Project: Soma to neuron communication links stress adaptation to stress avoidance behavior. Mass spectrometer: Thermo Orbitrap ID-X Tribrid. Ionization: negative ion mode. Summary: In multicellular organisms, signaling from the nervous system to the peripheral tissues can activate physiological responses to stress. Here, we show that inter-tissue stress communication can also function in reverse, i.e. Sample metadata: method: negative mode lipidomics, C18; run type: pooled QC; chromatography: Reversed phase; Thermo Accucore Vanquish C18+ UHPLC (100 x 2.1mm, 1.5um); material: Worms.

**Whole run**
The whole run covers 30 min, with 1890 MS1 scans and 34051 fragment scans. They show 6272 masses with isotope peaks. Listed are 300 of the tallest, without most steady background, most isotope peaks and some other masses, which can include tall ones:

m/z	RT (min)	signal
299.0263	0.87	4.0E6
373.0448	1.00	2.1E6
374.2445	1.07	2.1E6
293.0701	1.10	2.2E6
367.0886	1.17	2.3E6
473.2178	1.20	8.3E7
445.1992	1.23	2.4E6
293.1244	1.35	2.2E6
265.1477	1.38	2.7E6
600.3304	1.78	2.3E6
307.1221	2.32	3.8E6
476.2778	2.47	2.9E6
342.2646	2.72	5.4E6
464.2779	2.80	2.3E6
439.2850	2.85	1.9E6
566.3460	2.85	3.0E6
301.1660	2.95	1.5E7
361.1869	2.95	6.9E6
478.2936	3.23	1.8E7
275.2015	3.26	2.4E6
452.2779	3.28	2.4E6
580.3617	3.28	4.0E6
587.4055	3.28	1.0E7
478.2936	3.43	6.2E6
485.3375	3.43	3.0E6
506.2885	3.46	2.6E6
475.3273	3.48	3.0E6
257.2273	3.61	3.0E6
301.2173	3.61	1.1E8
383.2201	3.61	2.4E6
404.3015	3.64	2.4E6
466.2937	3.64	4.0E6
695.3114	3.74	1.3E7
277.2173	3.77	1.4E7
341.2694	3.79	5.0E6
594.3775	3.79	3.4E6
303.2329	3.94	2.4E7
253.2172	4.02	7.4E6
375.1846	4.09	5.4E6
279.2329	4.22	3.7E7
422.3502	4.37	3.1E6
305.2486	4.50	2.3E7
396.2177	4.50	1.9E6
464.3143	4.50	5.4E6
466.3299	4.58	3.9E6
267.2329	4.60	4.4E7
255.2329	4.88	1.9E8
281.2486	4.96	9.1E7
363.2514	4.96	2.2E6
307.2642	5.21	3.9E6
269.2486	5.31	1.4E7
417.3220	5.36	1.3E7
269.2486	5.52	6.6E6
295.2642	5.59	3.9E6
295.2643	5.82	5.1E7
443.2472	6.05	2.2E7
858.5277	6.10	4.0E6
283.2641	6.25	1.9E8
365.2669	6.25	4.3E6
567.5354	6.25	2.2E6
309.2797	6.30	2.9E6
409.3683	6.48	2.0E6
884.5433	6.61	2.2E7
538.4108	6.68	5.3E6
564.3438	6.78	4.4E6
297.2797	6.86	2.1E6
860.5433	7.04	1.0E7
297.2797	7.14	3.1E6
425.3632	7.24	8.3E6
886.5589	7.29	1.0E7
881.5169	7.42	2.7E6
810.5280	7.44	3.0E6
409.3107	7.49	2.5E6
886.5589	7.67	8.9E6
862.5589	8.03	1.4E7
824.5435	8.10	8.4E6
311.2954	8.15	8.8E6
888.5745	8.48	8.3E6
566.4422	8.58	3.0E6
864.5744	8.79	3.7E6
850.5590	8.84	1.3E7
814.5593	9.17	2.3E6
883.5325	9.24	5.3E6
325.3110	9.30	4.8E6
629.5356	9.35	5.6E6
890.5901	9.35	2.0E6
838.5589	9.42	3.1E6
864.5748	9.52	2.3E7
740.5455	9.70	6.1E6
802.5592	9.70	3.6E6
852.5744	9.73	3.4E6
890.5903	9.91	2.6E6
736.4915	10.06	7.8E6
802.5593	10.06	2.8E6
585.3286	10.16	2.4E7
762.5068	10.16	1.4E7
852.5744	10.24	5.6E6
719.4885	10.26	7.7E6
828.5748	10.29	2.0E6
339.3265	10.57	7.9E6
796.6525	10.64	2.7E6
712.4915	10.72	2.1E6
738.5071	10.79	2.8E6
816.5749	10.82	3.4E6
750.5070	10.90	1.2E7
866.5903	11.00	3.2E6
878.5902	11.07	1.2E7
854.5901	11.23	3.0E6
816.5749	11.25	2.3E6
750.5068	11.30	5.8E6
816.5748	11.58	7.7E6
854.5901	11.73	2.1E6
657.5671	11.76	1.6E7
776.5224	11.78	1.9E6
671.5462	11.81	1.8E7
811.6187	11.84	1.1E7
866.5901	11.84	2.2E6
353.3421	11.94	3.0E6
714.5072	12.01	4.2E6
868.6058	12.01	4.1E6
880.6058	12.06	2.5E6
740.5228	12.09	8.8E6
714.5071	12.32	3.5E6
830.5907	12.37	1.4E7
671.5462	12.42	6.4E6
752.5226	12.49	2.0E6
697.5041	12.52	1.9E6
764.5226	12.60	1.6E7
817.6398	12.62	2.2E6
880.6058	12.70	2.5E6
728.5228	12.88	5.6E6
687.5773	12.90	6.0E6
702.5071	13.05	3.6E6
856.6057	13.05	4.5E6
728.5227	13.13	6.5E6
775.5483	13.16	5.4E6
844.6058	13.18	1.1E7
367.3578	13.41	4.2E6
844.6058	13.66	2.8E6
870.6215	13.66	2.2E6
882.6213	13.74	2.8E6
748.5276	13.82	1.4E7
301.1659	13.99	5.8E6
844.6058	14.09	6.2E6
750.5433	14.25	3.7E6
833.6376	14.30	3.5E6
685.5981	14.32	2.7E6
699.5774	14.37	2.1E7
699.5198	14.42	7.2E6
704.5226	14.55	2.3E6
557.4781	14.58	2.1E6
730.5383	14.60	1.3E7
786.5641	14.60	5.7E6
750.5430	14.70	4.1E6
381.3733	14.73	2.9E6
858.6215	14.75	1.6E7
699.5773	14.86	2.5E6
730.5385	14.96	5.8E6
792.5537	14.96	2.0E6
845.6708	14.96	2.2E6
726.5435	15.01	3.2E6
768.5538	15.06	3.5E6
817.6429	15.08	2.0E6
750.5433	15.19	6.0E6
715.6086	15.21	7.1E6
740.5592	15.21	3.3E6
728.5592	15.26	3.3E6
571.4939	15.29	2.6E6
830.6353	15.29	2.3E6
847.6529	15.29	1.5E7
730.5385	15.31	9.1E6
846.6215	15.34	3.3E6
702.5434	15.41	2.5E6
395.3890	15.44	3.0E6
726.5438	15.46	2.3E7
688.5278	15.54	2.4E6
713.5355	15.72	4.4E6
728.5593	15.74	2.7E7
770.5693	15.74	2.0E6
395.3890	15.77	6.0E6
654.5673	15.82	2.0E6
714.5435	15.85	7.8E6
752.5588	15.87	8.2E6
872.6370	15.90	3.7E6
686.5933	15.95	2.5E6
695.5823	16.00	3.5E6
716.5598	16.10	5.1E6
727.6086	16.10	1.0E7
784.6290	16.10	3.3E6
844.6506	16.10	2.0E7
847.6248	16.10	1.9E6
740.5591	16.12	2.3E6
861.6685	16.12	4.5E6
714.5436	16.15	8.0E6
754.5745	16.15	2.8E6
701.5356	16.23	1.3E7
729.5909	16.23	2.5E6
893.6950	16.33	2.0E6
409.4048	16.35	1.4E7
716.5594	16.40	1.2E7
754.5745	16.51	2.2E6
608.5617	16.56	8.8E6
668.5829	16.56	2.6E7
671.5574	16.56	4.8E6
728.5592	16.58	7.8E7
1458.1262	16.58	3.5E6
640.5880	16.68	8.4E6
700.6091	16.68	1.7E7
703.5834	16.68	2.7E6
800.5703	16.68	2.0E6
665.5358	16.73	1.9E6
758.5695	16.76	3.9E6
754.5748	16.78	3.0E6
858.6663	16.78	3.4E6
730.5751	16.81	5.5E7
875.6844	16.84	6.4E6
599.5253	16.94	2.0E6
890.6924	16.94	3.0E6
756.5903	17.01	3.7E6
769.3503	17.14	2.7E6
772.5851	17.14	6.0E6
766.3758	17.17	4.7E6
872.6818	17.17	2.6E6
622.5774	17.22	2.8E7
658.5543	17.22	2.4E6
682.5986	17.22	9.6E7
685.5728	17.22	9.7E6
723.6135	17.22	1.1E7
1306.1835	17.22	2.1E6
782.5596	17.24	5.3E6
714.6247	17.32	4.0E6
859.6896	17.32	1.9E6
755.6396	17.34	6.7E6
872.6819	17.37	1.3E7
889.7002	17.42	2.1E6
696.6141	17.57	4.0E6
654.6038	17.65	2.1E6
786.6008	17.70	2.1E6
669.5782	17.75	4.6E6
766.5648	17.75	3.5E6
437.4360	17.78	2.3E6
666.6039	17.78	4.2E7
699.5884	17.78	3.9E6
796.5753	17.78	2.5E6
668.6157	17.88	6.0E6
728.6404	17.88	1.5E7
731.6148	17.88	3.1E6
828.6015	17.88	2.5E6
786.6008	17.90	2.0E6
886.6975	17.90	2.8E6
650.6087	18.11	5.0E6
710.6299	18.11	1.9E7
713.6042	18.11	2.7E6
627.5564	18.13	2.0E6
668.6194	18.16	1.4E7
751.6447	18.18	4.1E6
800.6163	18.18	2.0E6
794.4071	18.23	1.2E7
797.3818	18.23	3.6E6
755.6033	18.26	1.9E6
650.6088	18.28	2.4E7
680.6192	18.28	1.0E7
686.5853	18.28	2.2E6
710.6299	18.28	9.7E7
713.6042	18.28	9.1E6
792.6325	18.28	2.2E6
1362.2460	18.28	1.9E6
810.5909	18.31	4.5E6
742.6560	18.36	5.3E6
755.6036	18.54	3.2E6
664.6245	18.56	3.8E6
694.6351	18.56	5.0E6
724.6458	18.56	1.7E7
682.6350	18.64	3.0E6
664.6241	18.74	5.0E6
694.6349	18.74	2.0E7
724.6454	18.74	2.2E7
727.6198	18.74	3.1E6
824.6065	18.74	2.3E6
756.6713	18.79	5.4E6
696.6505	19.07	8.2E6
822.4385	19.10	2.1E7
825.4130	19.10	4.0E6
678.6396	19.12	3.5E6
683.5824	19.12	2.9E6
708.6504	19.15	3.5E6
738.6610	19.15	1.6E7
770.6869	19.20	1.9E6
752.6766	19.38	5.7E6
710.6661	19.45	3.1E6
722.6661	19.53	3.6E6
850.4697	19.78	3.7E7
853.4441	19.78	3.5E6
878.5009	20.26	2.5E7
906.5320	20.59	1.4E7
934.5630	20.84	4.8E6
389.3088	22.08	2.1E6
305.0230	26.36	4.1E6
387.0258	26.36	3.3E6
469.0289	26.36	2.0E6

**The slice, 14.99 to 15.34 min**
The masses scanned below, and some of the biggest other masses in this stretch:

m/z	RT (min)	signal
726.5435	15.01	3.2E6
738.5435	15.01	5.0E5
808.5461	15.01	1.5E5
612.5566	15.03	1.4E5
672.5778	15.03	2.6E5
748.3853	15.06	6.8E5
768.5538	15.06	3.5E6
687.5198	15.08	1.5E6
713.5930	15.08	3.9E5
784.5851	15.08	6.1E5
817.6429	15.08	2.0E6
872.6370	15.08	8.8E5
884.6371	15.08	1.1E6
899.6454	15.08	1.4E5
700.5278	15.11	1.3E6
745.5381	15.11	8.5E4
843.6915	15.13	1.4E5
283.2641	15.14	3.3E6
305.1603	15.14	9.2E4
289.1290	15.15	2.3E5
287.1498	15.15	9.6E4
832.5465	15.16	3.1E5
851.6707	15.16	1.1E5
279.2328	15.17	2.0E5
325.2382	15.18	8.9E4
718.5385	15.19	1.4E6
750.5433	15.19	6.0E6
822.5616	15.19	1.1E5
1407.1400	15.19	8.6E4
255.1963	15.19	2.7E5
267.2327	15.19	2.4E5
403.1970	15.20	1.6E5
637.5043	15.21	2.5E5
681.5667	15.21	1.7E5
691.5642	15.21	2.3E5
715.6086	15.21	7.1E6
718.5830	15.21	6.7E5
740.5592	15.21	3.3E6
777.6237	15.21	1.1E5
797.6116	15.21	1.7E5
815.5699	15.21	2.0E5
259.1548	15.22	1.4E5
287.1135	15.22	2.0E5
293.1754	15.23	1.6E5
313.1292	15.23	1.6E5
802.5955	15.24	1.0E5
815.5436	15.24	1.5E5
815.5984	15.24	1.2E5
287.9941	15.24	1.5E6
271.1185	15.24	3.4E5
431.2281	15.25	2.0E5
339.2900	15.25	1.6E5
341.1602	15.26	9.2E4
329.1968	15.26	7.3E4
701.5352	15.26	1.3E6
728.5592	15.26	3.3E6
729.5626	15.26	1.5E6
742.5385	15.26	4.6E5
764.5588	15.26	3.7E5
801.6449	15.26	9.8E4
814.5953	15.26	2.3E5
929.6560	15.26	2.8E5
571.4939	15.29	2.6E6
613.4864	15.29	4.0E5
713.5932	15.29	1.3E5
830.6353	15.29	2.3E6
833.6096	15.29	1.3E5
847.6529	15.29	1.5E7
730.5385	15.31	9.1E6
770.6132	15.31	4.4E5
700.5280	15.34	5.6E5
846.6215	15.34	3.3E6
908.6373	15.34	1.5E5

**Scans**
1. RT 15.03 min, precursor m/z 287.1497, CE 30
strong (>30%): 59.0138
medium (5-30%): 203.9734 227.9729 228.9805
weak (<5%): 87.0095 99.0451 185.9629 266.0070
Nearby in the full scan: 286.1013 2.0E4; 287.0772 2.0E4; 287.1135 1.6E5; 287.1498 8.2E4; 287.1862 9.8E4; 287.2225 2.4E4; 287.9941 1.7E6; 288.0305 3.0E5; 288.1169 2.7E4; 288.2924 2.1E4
Tentative composition C14H23O6-. The spectrum may be mixed.
Peak assignments:
  87.0095 = C3H3O3-
  59.0138 = C2H3O2-

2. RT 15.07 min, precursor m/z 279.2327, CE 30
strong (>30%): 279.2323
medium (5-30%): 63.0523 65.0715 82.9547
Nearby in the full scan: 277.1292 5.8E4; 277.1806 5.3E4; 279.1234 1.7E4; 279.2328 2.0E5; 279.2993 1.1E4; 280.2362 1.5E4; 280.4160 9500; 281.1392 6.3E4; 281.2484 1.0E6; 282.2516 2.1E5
Tentative composition C18H31O2-. May be an in-source fragment.

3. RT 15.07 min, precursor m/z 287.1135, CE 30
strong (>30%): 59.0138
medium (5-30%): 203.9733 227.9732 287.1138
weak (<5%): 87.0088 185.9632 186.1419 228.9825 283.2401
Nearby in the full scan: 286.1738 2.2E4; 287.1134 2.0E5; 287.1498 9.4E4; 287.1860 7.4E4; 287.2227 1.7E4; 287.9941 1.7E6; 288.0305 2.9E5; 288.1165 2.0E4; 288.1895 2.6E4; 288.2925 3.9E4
Tentative composition C13H19O7-.
Peak assignments:
  287.1138 = precursor
  87.0088 = C3H3O3-
  59.0138 = C2H3O2-

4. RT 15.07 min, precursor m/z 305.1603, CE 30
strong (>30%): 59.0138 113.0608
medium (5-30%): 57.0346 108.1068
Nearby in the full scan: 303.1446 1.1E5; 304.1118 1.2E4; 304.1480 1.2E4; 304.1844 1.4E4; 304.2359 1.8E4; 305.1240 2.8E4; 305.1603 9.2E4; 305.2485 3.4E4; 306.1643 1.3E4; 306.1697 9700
Tentative composition C14H25O7-.
Peak assignments:
  113.0608 = C6H9O2- (loss of C8H16O5)
  59.0138 = C2H3O2-
  57.0346 = C3H5O-

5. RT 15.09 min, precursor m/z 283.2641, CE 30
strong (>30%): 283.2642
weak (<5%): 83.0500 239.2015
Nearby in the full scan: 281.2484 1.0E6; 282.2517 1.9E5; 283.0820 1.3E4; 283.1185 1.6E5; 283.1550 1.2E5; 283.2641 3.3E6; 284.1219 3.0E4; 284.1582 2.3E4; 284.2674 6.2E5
Composition C18H35O2-; not identified further. A better scan would help confirm this.
Peak assignments:
  283.2642 = precursor
  239.2015 = C15H27O2- (loss of C3H8)
  83.0500 = C5H7O-

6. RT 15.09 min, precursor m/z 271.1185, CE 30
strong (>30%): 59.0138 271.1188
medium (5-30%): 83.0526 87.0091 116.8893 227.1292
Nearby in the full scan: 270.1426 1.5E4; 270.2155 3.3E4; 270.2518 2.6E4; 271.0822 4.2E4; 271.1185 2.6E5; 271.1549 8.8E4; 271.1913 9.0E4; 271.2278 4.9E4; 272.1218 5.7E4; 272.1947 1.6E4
Tentative composition C13H19O6-. The spectrum may be mixed.
Chance of each structure for C13H20O6 [M-H]-:
  Asperitaconic acid B, C=C(C(=O)O)C(CCCCCCOC(C)=O)C(=O)O, p=0.26
  CC(=O)OCC=CC(O)CC(O)C=CCOC(C)=O, p=0.05
  not listed, p=0.69
Peak assignments:
  271.1188 = precursor
  227.1292 = C12H19O4- (loss of CO2)
  87.0091 = C3H3O3- (loss of C10H16O3)
  59.0138 = C2H3O2-

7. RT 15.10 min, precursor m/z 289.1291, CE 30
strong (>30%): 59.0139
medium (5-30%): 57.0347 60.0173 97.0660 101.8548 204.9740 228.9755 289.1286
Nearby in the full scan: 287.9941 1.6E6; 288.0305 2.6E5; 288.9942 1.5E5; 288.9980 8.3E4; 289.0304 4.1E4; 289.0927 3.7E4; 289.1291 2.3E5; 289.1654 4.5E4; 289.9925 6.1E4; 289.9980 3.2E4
Composition C13H21O7-; not identified further. A better scan would help confirm this. The spectrum may be mixed.
Peak assignments:
  289.1286 = precursor
  97.0660 = C6H9O- (loss of C7H12O6)
  59.0139 = C2H3O2-
  57.0347 = C3H5O-

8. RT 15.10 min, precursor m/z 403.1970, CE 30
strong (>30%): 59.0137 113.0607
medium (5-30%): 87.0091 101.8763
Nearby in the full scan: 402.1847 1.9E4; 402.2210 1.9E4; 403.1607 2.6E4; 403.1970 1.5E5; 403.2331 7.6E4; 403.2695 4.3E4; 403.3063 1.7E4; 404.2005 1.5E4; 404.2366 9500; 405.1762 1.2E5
Tentative composition C19H31O9-. The spectrum may be mixed.
Peak assignments:
  113.0607 = C6H9O2-
  87.0091 = C3H3O3-
  59.0137 = C2H3O2-

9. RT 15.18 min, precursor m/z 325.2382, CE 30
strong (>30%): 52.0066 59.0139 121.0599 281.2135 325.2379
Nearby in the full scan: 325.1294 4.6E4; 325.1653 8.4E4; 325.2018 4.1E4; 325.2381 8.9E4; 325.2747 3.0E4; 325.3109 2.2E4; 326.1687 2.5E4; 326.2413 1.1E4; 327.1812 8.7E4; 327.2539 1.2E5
Tentative composition C19H33O4-. The spectrum may be mixed.

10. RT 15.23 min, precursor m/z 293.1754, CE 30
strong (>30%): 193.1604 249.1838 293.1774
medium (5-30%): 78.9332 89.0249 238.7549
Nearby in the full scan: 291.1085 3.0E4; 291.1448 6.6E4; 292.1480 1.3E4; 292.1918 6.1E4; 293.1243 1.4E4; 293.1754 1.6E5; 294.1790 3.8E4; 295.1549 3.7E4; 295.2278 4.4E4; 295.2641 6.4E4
C17H25O4-; most likely C17H26O4 as [M-H]-. No structure assigned.
Peak assignments:
  293.1774 = precursor
  193.1604 = C13H21O- (loss of C4H4O3)
  89.0249 = C3H5O3-

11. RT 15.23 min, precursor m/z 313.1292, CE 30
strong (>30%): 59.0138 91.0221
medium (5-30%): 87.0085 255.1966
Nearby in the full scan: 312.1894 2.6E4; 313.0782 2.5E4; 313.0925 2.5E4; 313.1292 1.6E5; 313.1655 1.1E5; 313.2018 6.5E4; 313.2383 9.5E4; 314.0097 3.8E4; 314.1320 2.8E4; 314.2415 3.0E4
Tentative composition C15H21O7-. A better scan would help confirm this. The spectrum may be mixed.
Peak assignments:
  87.0085 = C3H3O3-
  59.0138 = C2H3O2-

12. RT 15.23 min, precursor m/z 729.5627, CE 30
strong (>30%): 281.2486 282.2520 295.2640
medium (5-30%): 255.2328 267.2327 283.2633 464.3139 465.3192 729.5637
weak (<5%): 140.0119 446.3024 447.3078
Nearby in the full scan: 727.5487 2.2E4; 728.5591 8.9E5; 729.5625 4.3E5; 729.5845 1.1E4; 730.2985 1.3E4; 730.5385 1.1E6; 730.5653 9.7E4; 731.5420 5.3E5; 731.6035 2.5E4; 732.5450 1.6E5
Likely the lipid PE O-36:2 (C41H80NO7P, [M-H]-). What was isolated is the M+1 isotope of that ion.

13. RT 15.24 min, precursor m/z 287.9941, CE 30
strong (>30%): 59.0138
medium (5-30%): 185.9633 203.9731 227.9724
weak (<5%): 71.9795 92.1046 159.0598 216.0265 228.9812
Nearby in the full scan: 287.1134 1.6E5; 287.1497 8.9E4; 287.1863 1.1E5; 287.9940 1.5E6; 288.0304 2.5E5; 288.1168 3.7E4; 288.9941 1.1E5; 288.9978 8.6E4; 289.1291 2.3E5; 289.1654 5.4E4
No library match. Ranked ion formulas (unconfirmed): C8H8N3O5P2- 0.41. Precursor loses C2H4O2 to 227.9724.

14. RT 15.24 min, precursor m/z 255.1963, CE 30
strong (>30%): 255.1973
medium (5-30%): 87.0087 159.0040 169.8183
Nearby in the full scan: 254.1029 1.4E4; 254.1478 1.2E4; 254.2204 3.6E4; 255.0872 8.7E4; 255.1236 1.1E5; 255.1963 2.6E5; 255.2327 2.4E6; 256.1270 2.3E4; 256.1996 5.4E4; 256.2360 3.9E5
Composition C15H27O3-; not identified further. The spectrum may be mixed.

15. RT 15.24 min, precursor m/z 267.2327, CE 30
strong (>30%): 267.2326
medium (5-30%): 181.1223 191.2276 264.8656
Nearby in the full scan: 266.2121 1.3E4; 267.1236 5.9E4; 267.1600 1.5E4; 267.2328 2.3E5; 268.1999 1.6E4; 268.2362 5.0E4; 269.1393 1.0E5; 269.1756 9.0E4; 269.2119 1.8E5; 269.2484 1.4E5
Composition C17H31O2-; not identified further. May be an in-source fragment.

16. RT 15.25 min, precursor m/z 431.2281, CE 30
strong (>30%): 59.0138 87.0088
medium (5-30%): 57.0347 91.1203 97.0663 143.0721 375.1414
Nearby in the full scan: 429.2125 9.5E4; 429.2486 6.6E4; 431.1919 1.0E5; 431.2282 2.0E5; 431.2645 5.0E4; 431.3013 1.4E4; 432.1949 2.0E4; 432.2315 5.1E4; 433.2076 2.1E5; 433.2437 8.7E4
Tentative composition C21H35O9-.
Peak assignments:
  143.0721 = C7H11O3-
  97.0663 = C6H9O-
  87.0088 = C3H3O3-
  59.0138 = C2H3O2-
  57.0347 = C3H5O-

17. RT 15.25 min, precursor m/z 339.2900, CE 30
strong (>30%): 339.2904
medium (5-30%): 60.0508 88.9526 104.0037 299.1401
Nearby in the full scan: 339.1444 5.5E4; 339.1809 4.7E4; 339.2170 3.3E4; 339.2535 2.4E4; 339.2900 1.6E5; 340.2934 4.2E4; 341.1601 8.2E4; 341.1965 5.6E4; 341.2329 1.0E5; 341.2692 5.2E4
Tentative composition C21H39O3-. The spectrum may be mixed.

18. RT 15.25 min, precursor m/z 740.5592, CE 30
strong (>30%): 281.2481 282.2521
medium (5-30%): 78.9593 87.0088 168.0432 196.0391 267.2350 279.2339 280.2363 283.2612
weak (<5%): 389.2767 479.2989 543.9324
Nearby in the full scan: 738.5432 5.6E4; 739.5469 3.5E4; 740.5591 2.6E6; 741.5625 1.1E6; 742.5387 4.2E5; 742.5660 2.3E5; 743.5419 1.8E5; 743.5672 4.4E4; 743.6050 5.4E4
Likely the lipid PC O-34:3 (C42H80NO7P, [M-H]-).
Peak assignments:
  281.2481 = C18H33O2-
  168.0432 = C4H11NO4P-
  87.0088 = C3H3O3-
  78.9593 = O3P-

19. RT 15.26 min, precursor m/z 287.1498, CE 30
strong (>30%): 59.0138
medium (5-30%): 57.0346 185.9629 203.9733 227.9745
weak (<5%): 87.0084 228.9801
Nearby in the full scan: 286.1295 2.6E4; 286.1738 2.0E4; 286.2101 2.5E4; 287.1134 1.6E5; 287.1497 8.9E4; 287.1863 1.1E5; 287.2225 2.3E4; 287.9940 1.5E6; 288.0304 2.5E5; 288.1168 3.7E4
Tentative composition C14H23O6-. The spectrum may be mixed.
Peak assignments:
  87.0084 = C3H3O3-
  59.0138 = C2H3O2-
  57.0346 = C3H5O-

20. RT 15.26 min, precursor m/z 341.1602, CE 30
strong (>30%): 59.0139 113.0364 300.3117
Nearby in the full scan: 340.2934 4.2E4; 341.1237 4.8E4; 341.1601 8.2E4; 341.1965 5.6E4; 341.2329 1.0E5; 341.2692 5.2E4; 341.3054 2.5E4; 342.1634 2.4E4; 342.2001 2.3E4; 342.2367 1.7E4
Tentative composition C17H25O7-. A better scan would help confirm this. The spectrum may be mixed.

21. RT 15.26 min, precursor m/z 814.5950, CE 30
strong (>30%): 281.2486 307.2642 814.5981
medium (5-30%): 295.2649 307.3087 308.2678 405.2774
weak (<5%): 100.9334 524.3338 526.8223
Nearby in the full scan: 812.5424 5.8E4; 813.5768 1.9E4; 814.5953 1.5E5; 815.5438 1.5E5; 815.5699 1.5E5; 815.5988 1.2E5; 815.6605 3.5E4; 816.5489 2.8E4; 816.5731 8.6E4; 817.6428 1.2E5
C45H85NO9P-; most likely C45H86NO9P as [M-H]-. No structure assigned. Likely class: Glycerophospholipids.
Peak assignments:
  814.5981 = precursor
  405.2774 = C21H42O5P-
  307.2642 = C20H35O2-
  295.2649 = C19H35O2-
  281.2486 = C18H33O2-

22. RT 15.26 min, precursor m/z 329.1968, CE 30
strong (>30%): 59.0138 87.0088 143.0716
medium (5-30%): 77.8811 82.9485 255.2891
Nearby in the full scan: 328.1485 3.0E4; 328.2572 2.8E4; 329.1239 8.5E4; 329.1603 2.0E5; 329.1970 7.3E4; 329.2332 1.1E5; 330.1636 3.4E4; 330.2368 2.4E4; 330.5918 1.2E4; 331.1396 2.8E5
Tentative composition C17H29O6-. The spectrum may be mixed.
Peak assignments:
  143.0716 = C7H11O3- (loss of C10H18O3)
  87.0088 = C3H3O3-
  59.0138 = C2H3O2-

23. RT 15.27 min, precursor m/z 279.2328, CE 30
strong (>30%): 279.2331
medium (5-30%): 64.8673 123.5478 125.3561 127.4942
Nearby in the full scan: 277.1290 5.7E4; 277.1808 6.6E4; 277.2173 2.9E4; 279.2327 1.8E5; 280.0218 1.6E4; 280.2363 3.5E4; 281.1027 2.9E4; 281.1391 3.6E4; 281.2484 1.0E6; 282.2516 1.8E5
Composition C18H31O2-; not identified further. May be an in-source fragment.

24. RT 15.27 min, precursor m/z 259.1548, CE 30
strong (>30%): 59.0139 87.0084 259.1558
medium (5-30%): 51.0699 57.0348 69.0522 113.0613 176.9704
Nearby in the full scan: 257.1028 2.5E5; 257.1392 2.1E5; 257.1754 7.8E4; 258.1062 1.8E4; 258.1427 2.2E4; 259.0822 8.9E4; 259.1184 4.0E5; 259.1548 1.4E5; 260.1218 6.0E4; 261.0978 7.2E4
C13H23O5-; most likely C12H22O3 as [M+HCOO]-. No structure assigned. The spectrum may be mixed.
Peak assignments:
  259.1558 = precursor
  113.0613 = C6H9O2- (loss of C7H14O3)
  87.0084 = C3H3O3- (loss of C10H20O2)
  59.0139 = C2H3O2-
  57.0348 = C3H5O-

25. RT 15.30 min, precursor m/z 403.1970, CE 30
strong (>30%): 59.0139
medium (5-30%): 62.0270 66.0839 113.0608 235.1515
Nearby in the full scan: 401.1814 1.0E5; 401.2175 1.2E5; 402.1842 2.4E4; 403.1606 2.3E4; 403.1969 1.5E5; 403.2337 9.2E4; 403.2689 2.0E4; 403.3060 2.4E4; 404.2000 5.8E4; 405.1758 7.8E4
Composition C19H31O9-; not identified further. A better scan would help confirm this. The spectrum may be mixed.
Peak assignments:
  113.0608 = C6H9O2-
  59.0139 = C2H3O2-

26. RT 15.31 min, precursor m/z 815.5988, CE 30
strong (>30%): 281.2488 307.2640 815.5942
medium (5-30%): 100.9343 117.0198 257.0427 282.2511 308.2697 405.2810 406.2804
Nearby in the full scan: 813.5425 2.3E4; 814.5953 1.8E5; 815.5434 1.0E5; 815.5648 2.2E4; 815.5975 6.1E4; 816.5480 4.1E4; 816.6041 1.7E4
Likely the lipid PS O-39:2 (C45H86NO9P, [M-H]-). What was isolated is the M+1 isotope of that ion. The spectrum may be mixed.

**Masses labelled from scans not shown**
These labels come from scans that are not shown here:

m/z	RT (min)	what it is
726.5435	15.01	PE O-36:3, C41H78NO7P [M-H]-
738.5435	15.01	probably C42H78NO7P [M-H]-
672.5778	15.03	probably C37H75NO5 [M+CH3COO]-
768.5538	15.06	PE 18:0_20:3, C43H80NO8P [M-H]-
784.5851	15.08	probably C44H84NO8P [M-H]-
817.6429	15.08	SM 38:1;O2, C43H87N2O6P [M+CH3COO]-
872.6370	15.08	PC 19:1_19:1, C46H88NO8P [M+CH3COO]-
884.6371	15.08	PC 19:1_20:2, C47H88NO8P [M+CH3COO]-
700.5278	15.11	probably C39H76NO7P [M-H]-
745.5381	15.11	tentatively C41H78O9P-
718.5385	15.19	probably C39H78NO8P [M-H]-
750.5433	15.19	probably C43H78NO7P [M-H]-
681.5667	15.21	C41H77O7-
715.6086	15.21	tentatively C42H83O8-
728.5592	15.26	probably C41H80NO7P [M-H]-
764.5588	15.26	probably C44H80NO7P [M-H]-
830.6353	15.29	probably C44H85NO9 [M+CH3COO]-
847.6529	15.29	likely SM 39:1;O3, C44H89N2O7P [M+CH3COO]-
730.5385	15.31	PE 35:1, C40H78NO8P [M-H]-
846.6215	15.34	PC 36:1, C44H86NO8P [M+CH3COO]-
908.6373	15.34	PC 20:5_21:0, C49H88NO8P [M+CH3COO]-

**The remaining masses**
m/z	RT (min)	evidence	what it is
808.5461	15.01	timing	probably [M-H+CH3COONa]- of the molecule that gives 726.5435 (PE O-36:3)
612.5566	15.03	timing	probably [M-H]- of the molecule that gives 672.5778 (C37H75NO5)
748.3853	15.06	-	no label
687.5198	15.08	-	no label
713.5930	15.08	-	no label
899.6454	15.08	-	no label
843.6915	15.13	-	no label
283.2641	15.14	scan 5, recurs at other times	probably C18H35O2- (perhaps background, or a peak's tail)
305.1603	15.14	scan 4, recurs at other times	tentatively C14H25O7- (perhaps background, or a peak's tail)
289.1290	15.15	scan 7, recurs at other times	probably C13H21O7- (the spectrum may be mixed) (perhaps background, or a peak's tail)
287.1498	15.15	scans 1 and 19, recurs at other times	tentatively C14H23O6- (the spectrum may be mixed) (perhaps background, or a peak's tail)
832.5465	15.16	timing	probably [M-H+CH3COONa]- of the molecule that gives 750.5433 (C43H78NO7P)
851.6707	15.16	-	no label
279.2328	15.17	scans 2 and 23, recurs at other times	tentatively C18H31O2- (perhaps background, or a peak's tail)
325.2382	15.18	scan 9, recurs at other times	tentatively C19H33O4- (the spectrum may be mixed) (perhaps background, or a peak's tail)
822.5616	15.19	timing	probably [M-H+CH3COONa]- of the molecule that gives 740.5592 (likely PC O-34:3)
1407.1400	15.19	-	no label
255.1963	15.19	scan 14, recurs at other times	probably C15H27O3- (the spectrum may be mixed) (perhaps background, or a peak's tail)
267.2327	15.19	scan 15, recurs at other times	probably C17H31O2- (perhaps background, or a peak's tail)
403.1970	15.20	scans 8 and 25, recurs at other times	tentatively C19H31O9- (the spectrum may be mixed) (perhaps background, or a peak's tail)
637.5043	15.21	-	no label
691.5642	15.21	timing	probably [M+Cl]- of the molecule that gives 715.6086 (tentatively C40H80O6)
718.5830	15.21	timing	probably [M+NO3]- of the molecule that gives 715.6086 (tentatively C40H80O6)
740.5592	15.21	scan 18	likely PC O-34:3, C42H80NO7P [M-H]-
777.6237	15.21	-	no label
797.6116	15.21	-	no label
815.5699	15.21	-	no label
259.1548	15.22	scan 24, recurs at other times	probably C12H22O3 [M+HCOO]- (the spectrum may be mixed) (perhaps background, or a peak's tail)
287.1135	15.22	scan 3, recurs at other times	tentatively C13H19O7- (perhaps background, or a peak's tail)
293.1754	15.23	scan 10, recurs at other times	probably C17H26O4 [M-H]- (perhaps background, or a peak's tail)
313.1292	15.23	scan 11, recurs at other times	tentatively C15H21O7- (the spectrum may be mixed) (perhaps background, or a peak's tail)
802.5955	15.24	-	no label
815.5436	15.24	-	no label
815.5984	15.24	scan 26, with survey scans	probably an isotope peak of 814.5953
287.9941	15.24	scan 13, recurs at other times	no label (perhaps background, or a peak's tail)
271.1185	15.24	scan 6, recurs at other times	tentatively C13H19O6- (the spectrum may be mixed) (perhaps background, or a peak's tail)
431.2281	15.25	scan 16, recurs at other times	tentatively C21H35O9- (perhaps background, or a peak's tail)
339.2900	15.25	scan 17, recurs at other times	tentatively C21H39O3- (the spectrum may be mixed) (perhaps background, or a peak's tail)
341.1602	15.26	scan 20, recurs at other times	tentatively C17H25O7- (the spectrum may be mixed) (perhaps background, or a peak's tail)
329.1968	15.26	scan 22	tentatively C17H29O6- (the spectrum may be mixed)
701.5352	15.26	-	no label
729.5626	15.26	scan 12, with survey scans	probably an isotope peak of 728.5592
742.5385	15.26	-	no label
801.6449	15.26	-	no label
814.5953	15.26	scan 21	probably C45H86NO9P [M-H]-
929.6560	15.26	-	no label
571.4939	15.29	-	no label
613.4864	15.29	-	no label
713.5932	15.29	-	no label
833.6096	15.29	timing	probably [M+NO3]- of the molecule that gives 830.6353 (C44H85NO9)
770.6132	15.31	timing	probably [M-H]- of the molecule that gives 830.6353 (C44H85NO9)
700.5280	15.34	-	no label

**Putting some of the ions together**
- At 15.01 min, 2 masses probably come from one molecule, PE O-36:3 (C41H78NO7P): 726.5435 [M-H]- and 808.5461 [M-H+CH3COONa]-.
- At 15.03 min, 2 masses probably come from one molecule, C37H75NO5: 672.5778 [M+CH3COO]- and 612.5566 [M-H]-.
- At 15.19 min, 2 masses probably come from one molecule, C43H78NO7P: 750.5433 [M-H]- and 832.5465 [M-H+CH3COONa]-.
- At 15.21 min, 2 masses probably come from one molecule, likely PC O-34:3 (C42H80NO7P): 740.5592 [M-H]- and 822.5616 [M-H+CH3COONa]-.
- At 15.21 min, 3 masses probably come from one molecule, C40H80O6: 715.6086 [M+CH3COO]-, 691.5642 [M+Cl]- and 718.5830 [M+NO3]-.
- At 15.29 min, 3 masses probably come from one molecule, C44H85NO9: 830.6353 [M+CH3COO]-, 770.6132 [M-H]- and 833.6096 [M+NO3]-.